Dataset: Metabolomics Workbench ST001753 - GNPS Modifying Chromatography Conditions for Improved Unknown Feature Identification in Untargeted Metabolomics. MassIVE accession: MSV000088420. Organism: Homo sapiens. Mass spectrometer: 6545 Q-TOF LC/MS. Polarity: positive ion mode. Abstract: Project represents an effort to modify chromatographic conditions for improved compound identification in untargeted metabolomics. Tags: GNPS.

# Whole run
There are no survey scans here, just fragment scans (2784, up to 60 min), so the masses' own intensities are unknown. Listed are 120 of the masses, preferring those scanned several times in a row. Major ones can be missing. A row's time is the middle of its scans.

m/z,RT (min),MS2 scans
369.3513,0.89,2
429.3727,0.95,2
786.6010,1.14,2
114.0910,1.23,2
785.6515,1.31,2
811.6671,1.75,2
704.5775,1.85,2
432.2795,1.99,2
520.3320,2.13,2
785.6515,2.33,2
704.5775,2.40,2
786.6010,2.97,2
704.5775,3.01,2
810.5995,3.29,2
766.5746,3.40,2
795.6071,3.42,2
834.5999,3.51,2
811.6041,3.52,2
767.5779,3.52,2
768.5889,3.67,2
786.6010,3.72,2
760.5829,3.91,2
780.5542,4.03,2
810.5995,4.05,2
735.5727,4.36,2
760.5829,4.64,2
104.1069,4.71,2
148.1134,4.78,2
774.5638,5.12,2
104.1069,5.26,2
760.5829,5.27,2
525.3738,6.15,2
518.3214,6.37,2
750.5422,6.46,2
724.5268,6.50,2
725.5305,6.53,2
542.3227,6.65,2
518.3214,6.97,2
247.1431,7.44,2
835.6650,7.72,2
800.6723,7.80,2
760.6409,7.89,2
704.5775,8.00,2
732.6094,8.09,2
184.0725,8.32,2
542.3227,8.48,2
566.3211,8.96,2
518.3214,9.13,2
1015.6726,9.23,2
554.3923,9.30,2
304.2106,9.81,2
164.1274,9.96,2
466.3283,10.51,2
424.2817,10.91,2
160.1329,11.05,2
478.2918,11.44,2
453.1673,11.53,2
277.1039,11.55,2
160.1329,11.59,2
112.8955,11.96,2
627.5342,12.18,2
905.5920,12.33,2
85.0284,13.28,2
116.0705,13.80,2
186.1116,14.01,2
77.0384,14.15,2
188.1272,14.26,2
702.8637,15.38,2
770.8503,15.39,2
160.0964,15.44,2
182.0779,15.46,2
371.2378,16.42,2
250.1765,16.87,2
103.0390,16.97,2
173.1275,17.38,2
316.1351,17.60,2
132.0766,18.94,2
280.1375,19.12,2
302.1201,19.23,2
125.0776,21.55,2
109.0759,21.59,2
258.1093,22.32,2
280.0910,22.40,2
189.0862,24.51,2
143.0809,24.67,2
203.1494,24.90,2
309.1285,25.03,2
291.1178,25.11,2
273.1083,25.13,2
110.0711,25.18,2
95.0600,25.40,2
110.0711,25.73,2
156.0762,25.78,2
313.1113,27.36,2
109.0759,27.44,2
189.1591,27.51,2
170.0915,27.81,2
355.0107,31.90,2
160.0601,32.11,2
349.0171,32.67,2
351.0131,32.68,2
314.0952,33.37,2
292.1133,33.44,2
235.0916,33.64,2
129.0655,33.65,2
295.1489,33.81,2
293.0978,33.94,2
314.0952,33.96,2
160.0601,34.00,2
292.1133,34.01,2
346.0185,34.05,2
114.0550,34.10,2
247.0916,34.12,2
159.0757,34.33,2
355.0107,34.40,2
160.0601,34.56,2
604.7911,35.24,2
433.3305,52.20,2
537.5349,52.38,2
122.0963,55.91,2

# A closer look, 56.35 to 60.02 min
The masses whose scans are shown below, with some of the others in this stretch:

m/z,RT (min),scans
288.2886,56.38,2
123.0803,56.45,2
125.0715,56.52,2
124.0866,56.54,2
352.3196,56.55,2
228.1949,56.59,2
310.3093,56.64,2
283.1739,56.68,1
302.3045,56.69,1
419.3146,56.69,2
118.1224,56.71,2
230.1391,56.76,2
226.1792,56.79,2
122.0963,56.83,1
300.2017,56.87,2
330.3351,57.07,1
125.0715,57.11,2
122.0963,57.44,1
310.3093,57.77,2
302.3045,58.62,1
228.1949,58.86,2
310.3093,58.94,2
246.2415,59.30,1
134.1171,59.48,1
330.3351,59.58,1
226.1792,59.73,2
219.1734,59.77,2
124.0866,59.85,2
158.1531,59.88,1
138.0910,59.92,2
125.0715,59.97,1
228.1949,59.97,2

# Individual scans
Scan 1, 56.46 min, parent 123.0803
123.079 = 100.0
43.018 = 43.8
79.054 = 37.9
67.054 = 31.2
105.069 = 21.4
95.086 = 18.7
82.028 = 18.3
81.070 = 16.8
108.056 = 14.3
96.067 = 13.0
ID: Likely formula C8H10O ([M+H]+, ion C8H11O+). (p = 0.91).
Assigned peaks: 43.018 C2H3O+ (loss of C6H8) | 67.054 C5H7+ (loss of C3H4O) | 79.054 C6H7+ (loss of C2H4O) | 81.070 C6H9+ (loss of C2H2O) | 95.086 C7H11+ (loss of CO) | 105.069 C8H9+ (loss of H2O) | 108.056 C7H8O+• | 123.079 precursor

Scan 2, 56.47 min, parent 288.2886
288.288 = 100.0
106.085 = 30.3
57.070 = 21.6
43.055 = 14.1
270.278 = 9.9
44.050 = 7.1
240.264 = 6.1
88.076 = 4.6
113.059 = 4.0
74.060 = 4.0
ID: The ion is C17H38NO2+. (p = 1.00).
Assigned peaks: 43.055 C3H7+ | 57.070 C4H9+ | 270.278 C17H36NO+ (loss of H2O) | 288.288 precursor

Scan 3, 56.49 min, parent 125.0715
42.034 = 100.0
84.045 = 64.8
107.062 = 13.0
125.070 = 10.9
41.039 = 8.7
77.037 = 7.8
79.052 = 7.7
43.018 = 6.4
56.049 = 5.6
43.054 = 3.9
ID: The ion is C6H9N2O+. (p = 0.91).
Assigned peaks: 41.039 C3H5+ (loss of C3H4N2O) | 42.034 C2H4N+ (loss of C4H5NO) | 43.018 C2H3O+ (loss of C4H6N2) | 56.049 C3H6N+ (loss of C3H3NO) | 84.045 C4H6NO+ (loss of C2H3N) | 125.070 precursor

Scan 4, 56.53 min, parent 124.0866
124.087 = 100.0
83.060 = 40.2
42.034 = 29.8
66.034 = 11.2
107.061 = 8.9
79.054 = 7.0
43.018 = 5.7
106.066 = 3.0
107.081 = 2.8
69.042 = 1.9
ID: The ion is C6H10N3+. (p = 1.00).
Assigned peaks: 42.034 C2H4N+ (loss of C4H6N2) | 66.034 C4H4N+ (loss of C2H6N2) | 83.060 C4H7N2+ (loss of C2H3N) | 107.061 C6H7N2+ (loss of NH3) | 124.087 precursor

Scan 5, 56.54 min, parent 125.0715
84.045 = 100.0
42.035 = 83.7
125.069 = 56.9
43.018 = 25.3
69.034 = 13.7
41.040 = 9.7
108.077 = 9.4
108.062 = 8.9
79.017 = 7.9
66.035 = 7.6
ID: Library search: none. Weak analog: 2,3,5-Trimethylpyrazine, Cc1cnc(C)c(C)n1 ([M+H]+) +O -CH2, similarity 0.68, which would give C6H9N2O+. No confident formula. Fragments with one fitting formula: 84.045 C4H6NO+, 69.034 C4H5O+, 43.018 C2H3O+, 42.035 C2H4N+. Often a marker: 84.045 (glutamate or glutamine fragment); isomers are possible.

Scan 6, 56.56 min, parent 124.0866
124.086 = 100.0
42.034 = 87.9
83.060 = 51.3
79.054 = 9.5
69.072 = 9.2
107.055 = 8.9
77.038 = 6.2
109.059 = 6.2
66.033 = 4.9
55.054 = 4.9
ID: The ion is C6H10N3+. (p = 1.00).
Assigned peaks: 42.034 C2H4N+ (loss of C4H6N2) | 55.054 C4H7+ (loss of C2H3N3) | 66.033 C4H4N+ (loss of C2H6N2) | 83.060 C4H7N2+ (loss of C2H3N) | 124.086 precursor

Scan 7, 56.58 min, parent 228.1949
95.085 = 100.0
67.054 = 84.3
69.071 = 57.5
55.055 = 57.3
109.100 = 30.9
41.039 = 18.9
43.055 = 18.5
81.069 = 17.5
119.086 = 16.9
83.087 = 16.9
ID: The ion is C13H26NO2+. (p = 1.00).
Assigned peaks: 41.039 C3H5+ | 43.055 C3H7+ | 55.055 C4H7+ | 67.054 C5H7+ | 69.071 C5H9+ | 81.069 C6H9+ | 95.085 C7H11+ | 109.100 C8H13+ | 119.086 C9H11+

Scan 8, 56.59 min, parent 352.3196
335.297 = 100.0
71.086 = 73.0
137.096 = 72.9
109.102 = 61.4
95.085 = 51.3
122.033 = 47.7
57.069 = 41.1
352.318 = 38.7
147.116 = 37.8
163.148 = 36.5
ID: Tentative composition C22H42NO2+. A better scan would help confirm this.

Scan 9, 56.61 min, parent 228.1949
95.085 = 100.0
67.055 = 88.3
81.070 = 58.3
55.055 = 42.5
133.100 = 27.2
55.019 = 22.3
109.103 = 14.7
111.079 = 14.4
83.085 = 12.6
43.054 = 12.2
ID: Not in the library, but it fragments like gabapentin (NCC1(CC(=O)O)CCCCC1) offset by +56.0626 = +C4H8. Ion C13H26NO2+, neutral C13H25NO2. Treat the relationship as a lead only.
Assigned peaks: 43.054 C3H7+ | 55.019 C3H3O+ | 55.055 C4H7+ | 67.055 C5H7+ | 81.070 C6H9+ | 83.085 C6H11+ | 95.085 C7H11+

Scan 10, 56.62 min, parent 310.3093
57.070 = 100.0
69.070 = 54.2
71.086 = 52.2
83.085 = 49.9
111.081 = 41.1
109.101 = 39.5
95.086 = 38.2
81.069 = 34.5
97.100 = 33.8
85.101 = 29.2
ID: Likely formula C20H39NO ([M+H]+, ion C20H40NO+). (p = 0.82).
Assigned peaks: 57.070 C4H9+ | 69.070 C5H9+ | 71.086 C5H11+ | 81.069 C6H9+ | 83.085 C6H11+ | 85.101 C6H13+ | 95.086 C7H11+ | 97.100 C7H13+ | 109.101 C8H13+

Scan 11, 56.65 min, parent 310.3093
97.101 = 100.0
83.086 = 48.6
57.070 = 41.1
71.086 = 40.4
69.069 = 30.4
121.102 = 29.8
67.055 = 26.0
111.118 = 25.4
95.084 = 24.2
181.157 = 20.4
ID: The ion is C20H40NO+. (p = 0.94).
Assigned peaks: 57.070 C4H9+ | 67.055 C5H7+ | 69.069 C5H9+ | 71.086 C5H11+ | 83.086 C6H11+ | 97.101 C7H13+ | 111.118 C8H15+ | 121.102 C9H13+ | 181.157 C12H21O+

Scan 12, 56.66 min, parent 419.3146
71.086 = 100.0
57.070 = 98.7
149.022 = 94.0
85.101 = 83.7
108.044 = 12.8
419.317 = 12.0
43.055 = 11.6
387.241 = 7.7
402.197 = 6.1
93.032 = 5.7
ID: Neutral formula C26H42O4 ([M+H]+); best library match Bis(3,5,5-trimethylhexyl) phthalate, SMILES CC(CCOC(=O)c1ccccc1C(=O)OCCC(C)CC(C)(C)C)CC(C)(C)C. Alternative with the same formula: Maxacalcitol (C=C1C(=CC=C2CCCC3(C)C2CCC3C(C)OCCC(C)(C)O)CC(O)CC1O).
Assigned peaks: 43.055 C3H7+ | 57.070 C4H9+ | 71.086 C5H11+ | 85.101 C6H13+ | 149.022 C8H5O3+ | 419.317 precursor

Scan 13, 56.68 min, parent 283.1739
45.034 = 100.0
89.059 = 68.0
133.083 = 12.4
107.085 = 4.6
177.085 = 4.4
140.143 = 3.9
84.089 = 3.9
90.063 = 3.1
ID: [M+H]+ of C12H26O7: Hexaethylene glycol, OCCOCCOCCOCCOCCOCCO. (p = 0.96).
Structure candidates for C12H26O7 [M+H]+, most likely first: Hexaethylene glycol, OCCOCCOCCOCCOCCOCCO 0.96 | something else 0.04
Assigned peaks: 45.034 C2H5O+ | 89.059 C4H9O2+ | 107.085 C8H11+

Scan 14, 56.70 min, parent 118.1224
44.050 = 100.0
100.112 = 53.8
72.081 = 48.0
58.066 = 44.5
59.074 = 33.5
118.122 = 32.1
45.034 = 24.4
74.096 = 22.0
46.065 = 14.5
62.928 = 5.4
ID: Neutral formula C6H15NO ([M+H]+); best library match N,N-Diethylethanolamine, SMILES N(CC)(CC)CCO.
Assigned peaks: 44.050 C2H6N+ (loss of C4H10O) | 45.034 C2H5O+ (loss of C4H11N) | 46.065 C2H8N+ (loss of C4H8O) | 58.066 C3H8N+ (loss of C3H8O) | 72.081 C4H10N+ (loss of C2H6O) | 74.096 C4H12N+ (loss of C2H4O) | 100.112 C6H14N+ (loss of H2O) | 118.122 precursor

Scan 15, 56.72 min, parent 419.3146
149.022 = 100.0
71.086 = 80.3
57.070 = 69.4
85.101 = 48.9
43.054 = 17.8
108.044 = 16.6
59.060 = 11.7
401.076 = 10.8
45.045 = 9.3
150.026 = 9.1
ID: C26H43O4+ fits the precursor's mass; [M+H]+ of C26H42O4. Structure not assigned.
Assigned peaks: 43.054 C3H7+ | 57.070 C4H9+ | 71.086 C5H11+ | 85.101 C6H13+ | 149.022 C8H5O3+

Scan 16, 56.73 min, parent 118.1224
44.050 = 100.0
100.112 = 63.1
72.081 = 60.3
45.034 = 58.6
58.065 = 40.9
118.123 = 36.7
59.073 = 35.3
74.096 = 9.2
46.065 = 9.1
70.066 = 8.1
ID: C6H15NO, seen as [M+H]+. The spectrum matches N,N-Diethylethanolamine, CCN(CC)CCO (MSI level 2).
Assigned peaks: 44.050 C2H6N+ (loss of C4H10O) | 46.065 C2H8N+ (loss of C4H8O) | 58.065 C3H8N+ (loss of C3H8O) | 70.066 C4H8N+ | 72.081 C4H10N+ (loss of C2H6O) | 74.096 C4H12N+ (loss of C2H4O) | 100.112 C6H14N+ (loss of H2O) | 118.123 precursor

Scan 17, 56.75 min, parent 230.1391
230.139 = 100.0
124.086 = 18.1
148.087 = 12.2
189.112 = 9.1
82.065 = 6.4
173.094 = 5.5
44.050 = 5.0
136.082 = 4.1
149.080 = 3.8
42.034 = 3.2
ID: The ion is C12H16N5+. (p = 0.94). Likely class: Diazines.
Assigned peaks: 42.034 C2H4N+ | 44.050 C2H6N+ | 82.065 C5H8N+ | 124.086 C6H10N3+ | 148.087 C8H10N3+ (loss of C4H6N2) | 173.094 C10H11N3+• | 189.112 C10H13N4+ (loss of C2H3N) | 230.139 precursor

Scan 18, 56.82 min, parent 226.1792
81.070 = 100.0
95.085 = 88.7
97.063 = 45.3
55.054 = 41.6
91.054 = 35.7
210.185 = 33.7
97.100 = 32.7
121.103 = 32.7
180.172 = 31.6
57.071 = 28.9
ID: Likely formula C13H23NO2 ([M+H]+, ion C13H24NO2+). (p = 0.82).
Assigned peaks: 55.054 C4H7+ | 81.070 C6H9+ | 91.054 C7H7+ | 95.085 C7H11+ | 97.100 C7H13+

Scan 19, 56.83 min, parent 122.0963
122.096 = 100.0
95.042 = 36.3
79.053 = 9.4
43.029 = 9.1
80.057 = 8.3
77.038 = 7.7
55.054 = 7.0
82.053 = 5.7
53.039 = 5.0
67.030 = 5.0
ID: The ion is C8H12N+.

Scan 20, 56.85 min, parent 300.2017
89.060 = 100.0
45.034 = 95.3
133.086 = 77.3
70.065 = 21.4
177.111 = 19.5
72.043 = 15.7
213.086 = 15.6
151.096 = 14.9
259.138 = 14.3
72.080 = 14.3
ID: The ion is C12H30NO7+. (p = 0.91).
Assigned peaks: 45.034 C2H5O+ | 89.060 C4H9O2+ | 133.086 C6H13O3+ | 151.096 C6H15O4+

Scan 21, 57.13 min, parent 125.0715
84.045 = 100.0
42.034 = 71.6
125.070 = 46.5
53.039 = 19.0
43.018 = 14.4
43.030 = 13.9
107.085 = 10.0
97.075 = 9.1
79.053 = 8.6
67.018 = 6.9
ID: Tentative composition C6H9N2O+. A better scan would help confirm this. (p = 0.84).
Assigned peaks: 42.034 C2H4N+ (loss of C4H5NO) | 43.018 C2H3O+ (loss of C4H6N2) | 53.039 C4H5+ (loss of C2H4N2O) | 67.018 C4H3O+ (loss of C2H6N2) | 84.045 C4H6NO+ (loss of C2H3N) | 97.075 C5H9N2+ (loss of CO) | 125.070 precursor

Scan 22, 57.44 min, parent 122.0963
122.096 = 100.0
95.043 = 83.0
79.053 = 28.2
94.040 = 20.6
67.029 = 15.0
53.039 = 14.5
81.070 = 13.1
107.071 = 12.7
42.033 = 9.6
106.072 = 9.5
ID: Likely formula C8H11N ([M+H]+, ion C8H12N+).

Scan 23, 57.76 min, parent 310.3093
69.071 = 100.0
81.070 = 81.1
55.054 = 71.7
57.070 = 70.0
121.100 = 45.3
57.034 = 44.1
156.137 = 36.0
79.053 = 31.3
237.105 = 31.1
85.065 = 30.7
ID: Tentative composition C20H40NO+. (p = 0.85).
Assigned peaks: 55.054 C4H7+ | 57.034 C3H5O+ | 57.070 C4H9+ | 69.071 C5H9+ | 79.053 C6H7+ | 81.070 C6H9+ | 85.065 C5H9O+ | 121.100 C9H13+ | 156.137 C9H18NO+

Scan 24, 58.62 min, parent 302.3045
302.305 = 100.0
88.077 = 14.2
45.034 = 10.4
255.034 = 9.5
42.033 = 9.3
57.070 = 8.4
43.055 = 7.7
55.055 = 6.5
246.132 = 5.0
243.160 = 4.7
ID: Likely formula C18H39NO2 ([M+H]+, ion C18H40NO2+). (p = 0.97).
Structure candidates, most likely first: 2,2'-(Tetradecylimino)diethanol, CCCCCCCCCCCCCCN(CCO)CCO as [M+H]+ 0.31 | stearic acid, CCCCCCCCCCCCCCCCCC(=O)O as [M+NH4]+ 0.06 | something else 0.63
Assigned peaks: 42.033 C2H4N+ | 43.055 C3H7+ | 45.034 C2H5O+ | 55.055 C4H7+ | 57.070 C4H9+ | 302.305 precursor

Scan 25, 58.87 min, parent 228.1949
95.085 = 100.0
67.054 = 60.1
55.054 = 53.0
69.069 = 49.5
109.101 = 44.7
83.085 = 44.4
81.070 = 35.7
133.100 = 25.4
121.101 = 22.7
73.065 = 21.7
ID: Likely formula C13H25NO2 ([M+H]+, ion C13H26NO2+). (p = 0.71).
Structure candidates for C13H25NO2 [M+H]+, most likely first: 13-aminotridec-8-enoic acid, NCCCCC=CCCCCCCC(=O)O 0.10 | something else 0.90
Assigned peaks: 55.054 C4H7+ | 67.054 C5H7+ | 69.069 C5H9+ | 73.065 C4H9O+ | 81.070 C6H9+ | 83.085 C6H11+ | 95.085 C7H11+ | 109.101 C8H13+ | 121.101 C9H13+ | 133.100 C10H13+

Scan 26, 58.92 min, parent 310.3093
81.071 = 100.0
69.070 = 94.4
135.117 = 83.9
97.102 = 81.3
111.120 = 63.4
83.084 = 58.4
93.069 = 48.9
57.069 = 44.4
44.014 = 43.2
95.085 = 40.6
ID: The ion is C20H40NO+. (p = 0.91).
Assigned peaks: 44.014 CH2NO+ | 57.069 C4H9+ | 69.070 C5H9+ | 83.084 C6H11+ | 93.069 C7H9+ | 95.085 C7H11+ | 135.117 C10H15+

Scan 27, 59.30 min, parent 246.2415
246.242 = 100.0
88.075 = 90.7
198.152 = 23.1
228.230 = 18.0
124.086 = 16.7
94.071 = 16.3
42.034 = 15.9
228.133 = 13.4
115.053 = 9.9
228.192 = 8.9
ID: Tentative composition C14H32NO2+. (p = 0.84).
Assigned peaks: 42.034 C2H4N+ | 88.075 C4H10NO+ | 228.230 C14H30NO+ (loss of H2O) | 246.242 precursor

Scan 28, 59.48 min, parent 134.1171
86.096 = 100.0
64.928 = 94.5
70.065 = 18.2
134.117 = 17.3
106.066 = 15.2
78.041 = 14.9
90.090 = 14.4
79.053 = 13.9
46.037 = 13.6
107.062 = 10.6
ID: Tentative composition C6H16NO2+. The call may need more than this one scan.

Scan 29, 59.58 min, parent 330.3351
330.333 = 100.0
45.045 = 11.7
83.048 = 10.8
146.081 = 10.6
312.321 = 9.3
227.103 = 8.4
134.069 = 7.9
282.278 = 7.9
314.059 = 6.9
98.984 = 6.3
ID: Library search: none. No confident formula.

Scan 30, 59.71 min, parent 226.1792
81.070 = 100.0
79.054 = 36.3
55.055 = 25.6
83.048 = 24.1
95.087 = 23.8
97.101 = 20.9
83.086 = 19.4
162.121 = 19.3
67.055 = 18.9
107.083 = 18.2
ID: Likely formula C13H23NO2 ([M+H]+, ion C13H24NO2+). (p = 0.92).
Assigned peaks: 55.055 C4H7+ | 67.055 C5H7+ | 79.054 C6H7+ | 81.070 C6H9+ | 83.086 C6H11+ | 97.101 C7H13+

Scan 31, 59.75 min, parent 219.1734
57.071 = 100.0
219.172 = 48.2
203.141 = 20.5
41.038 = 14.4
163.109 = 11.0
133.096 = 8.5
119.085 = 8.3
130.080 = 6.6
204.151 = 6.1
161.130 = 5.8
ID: The ion is C15H23O+. (p = 1.00).
Structure candidates for C15H22O [M+H]+, most likely first: C=C1C=C(C(C)(C)C)C(=O)C(C(C)(C)C)=C1 0.09 | 3,5-Di-tert-butylbenzaldehyde, CC(C)(C)c1cc(C=O)cc(C(C)(C)C)c1 0.05 | something else 0.86
Assigned peaks: 41.038 C3H5+ | 57.071 C4H9+ | 119.085 C9H11+ | 219.172 precursor

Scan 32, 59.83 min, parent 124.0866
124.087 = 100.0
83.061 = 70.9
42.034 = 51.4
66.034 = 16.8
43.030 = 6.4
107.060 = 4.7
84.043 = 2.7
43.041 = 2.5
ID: The ion is C6H10N3+. (p = 1.00).
Assigned peaks: 42.034 C2H4N+ (loss of C4H6N2) | 66.034 C4H4N+ (loss of C2H6N2) | 83.061 C4H7N2+ (loss of C2H3N) | 107.060 C6H7N2+ (loss of NH3) | 124.087 precursor

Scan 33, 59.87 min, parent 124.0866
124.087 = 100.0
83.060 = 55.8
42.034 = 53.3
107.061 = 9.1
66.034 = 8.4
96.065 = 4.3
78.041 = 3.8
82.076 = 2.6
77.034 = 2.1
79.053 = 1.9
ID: The ion is C6H10N3+. (p = 1.00).
Assigned peaks: 42.034 C2H4N+ (loss of C4H6N2) | 66.034 C4H4N+ (loss of C2H6N2) | 83.060 C4H7N2+ (loss of C2H3N) | 124.087 precursor

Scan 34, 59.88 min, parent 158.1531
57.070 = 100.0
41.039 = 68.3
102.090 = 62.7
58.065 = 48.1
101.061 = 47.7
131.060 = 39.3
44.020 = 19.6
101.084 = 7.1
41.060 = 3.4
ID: Likely formula C9H19NO ([M+H]+, ion C9H20NO+). (p = 0.91).
Assigned peaks: 41.039 C3H5+ | 57.070 C4H9+ | 58.065 C3H8N+ | 102.090 C5H12NO+ (loss of C4H8)

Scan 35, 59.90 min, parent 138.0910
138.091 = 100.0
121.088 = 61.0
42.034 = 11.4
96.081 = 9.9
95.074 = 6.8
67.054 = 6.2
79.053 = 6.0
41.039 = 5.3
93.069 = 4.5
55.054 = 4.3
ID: Likely formula C8H11NO ([M+H]+, ion C8H12NO+). (p = 0.73).
Structure candidates, most likely first: 2,4,6-Trimethylpyridine 1-oxide, Cc1cc(C)[n+]([O-])c(C)c1 as [M+H]+ 0.25 | 1-hydroxy-2,4,5-trimethylpyridin-1-ium, Cc1cc(C)[n+](O)cc1C as [M]+ 0.13 | 1-hydroxy-2,3,6-trimethylpyridin-1-ium, Cc1ccc(C)[n+](O)c1C as [M]+ 0.09 | 1-hydroxy-2,3,4-trimethylpyridin-1-ium, Cc1cc[n+](O)c(C)c1C as [M]+ 0.07 | 2,3,5-trimethyl-1-oxidopyridin-1-ium, Cc1cc(C)c(C)[n+]([O-])c1 as [M+H]+ 0.04 | something else 0.42
Assigned peaks: 41.039 C3H5+ (loss of C5H7NO) | 42.034 C2H4N+ (loss of C6H8O) | 55.054 C4H7+ (loss of C4H5NO) | 67.054 C5H7+ (loss of C3H5NO) | 79.053 C6H7+ (loss of C2H5NO) | 93.069 C7H9+ (loss of CH3NO) | 96.081 C6H10N+ (loss of C2H2O) | 121.088 C8H11N+• | 138.091 precursor

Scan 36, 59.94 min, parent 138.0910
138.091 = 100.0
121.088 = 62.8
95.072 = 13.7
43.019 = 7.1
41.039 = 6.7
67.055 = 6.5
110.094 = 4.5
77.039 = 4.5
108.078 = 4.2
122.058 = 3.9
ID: The ion is C8H12NO+. (p = 0.99).
Structure candidates, most likely first: 2,4,6-Trimethylpyridine 1-oxide, Cc1cc(C)[n+]([O-])c(C)c1 as [M+H]+ 0.17 | 1-hydroxy-3,4,5-trimethylpyridin-1-ium, Cc1c[n+](O)cc(C)c1C as [M]+ 0.09 | 1-hydroxy-2,3,4-trimethylpyridin-1-ium, Cc1cc[n+](O)c(C)c1C as [M]+ 0.09 | 1-hydroxy-2,3,6-trimethylpyridin-1-ium, Cc1ccc(C)[n+](O)c1C as [M]+ 0.08 | 2,4,5-trimethyl-1-oxidopyridin-1-ium, Cc1cc(C)[n+]([O-])cc1C as [M+H]+ 0.04 | something else 0.53
Assigned peaks: 41.039 C3H5+ (loss of C5H7NO) | 43.019 C2H3O+ (loss of C6H9N) | 67.055 C5H7+ (loss of C3H5NO) | 77.039 C6H5+ (loss of C2H7NO) | 121.088 C8H11N+• | 138.091 precursor

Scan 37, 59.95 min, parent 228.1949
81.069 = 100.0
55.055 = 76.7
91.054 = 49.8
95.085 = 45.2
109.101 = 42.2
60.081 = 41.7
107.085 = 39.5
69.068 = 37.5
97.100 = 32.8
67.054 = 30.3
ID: The ion is C13H26NO2+. (p = 1.00).
Assigned peaks: 55.055 C4H7+ | 60.081 C3H10N+ | 67.054 C5H7+ | 81.069 C6H9+ | 91.054 C7H7+ | 95.085 C7H11+ | 97.100 C7H13+ | 107.085 C8H11+ | 109.101 C8H13+

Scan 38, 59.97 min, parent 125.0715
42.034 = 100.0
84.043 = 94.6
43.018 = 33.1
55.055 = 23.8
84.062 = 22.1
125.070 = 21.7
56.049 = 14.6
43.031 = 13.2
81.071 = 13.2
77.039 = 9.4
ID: The ion is C6H9N2O+. (p = 0.91).
Assigned peaks: 42.034 C2H4N+ (loss of C4H5NO) | 43.018 C2H3O+ (loss of C4H6N2) | 55.055 C4H7+ (loss of C2H2N2O) | 56.049 C3H6N+ (loss of C3H3NO) | 84.043 C4H6NO+ (loss of C2H3N) | 125.070 precursor

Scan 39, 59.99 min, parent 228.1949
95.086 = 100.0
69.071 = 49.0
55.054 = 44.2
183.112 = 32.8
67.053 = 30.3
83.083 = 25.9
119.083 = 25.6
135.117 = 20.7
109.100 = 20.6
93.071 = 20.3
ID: The ion is C13H26NO2+. (p = 0.99).
Assigned peaks: 55.054 C4H7+ | 69.071 C5H9+ | 95.086 C7H11+ | 109.100 C8H13+ | 135.117 C10H15+

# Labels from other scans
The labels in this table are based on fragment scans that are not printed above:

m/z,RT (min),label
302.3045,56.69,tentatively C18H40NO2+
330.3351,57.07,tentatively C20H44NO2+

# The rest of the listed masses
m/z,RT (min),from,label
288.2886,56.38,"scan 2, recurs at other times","C17H38NO2+ (perhaps background, or a peak's tail)"
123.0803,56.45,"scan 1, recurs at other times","probably C8H10O [M+H]+ (perhaps background, or a peak's tail)"
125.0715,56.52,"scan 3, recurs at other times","C6H9N2O+ (perhaps background, or a peak's tail)"
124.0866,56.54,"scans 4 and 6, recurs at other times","C6H10N3+ (perhaps background, or a peak's tail)"
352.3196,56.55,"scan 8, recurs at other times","tentatively C22H42NO2+ (perhaps background, or a peak's tail)"
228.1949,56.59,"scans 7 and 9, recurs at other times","C13H26NO2+ (perhaps background, or a peak's tail)"
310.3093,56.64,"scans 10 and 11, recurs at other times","probably C20H39NO [M+H]+ (perhaps background, or a peak's tail)"
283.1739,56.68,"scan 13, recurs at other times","Hexaethylene glycol, C12H26O7 [M+H]+, usually a lab contaminant (perhaps background, or a peak's tail)"
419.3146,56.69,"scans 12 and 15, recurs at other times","putatively Bis(3,5,5-trimethylhexyl) phthalate or an isomer, C26H42O4 [M+H]+, usually a lab contaminant (perhaps background, or a peak's tail)"
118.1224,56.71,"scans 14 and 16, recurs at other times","putatively N,N-Diethylethanolamine, C6H15NO [M+H]+, usually a lab contaminant (perhaps background, or a peak's tail)"
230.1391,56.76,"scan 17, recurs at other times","C12H16N5+ (perhaps background, or a peak's tail)"
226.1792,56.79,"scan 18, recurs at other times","probably C13H23NO2 [M+H]+ (perhaps background, or a peak's tail)"
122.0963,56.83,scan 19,probably C8H12N+
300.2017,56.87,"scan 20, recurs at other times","C12H30NO7+ (perhaps background, or a peak's tail)"
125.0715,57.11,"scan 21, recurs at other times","tentatively C6H9N2O+ (perhaps background, or a peak's tail)"
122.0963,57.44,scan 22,probably C8H11N [M+H]+
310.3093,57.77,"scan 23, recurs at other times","tentatively C20H40NO+ (perhaps background, or a peak's tail)"
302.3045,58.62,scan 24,probably C18H39NO2 [M+H]+
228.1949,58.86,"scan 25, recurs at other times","probably C13H25NO2 [M+H]+ (perhaps background, or a peak's tail)"
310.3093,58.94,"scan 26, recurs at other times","C20H40NO+ (perhaps background, or a peak's tail)"
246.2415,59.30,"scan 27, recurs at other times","tentatively C14H32NO2+ (perhaps background, or a peak's tail)"
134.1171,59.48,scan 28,tentatively C6H16NO2+
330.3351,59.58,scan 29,unknown
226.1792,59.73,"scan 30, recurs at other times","probably C13H23NO2 [M+H]+ (perhaps background, or a peak's tail)"
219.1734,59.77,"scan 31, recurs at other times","C15H23O+ (perhaps background, or a peak's tail)"
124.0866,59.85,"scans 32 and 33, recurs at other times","C6H10N3+ (perhaps background, or a peak's tail)"
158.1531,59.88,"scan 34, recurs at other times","probably C9H19NO [M+H]+ (perhaps background, or a peak's tail)"
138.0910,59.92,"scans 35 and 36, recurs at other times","probably C8H11NO [M+H]+ (perhaps background, or a peak's tail)"
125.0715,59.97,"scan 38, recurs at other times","C6H9N2O+ (perhaps background, or a peak's tail)"
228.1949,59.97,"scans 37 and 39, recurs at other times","C13H26NO2+ (perhaps background, or a peak's tail)"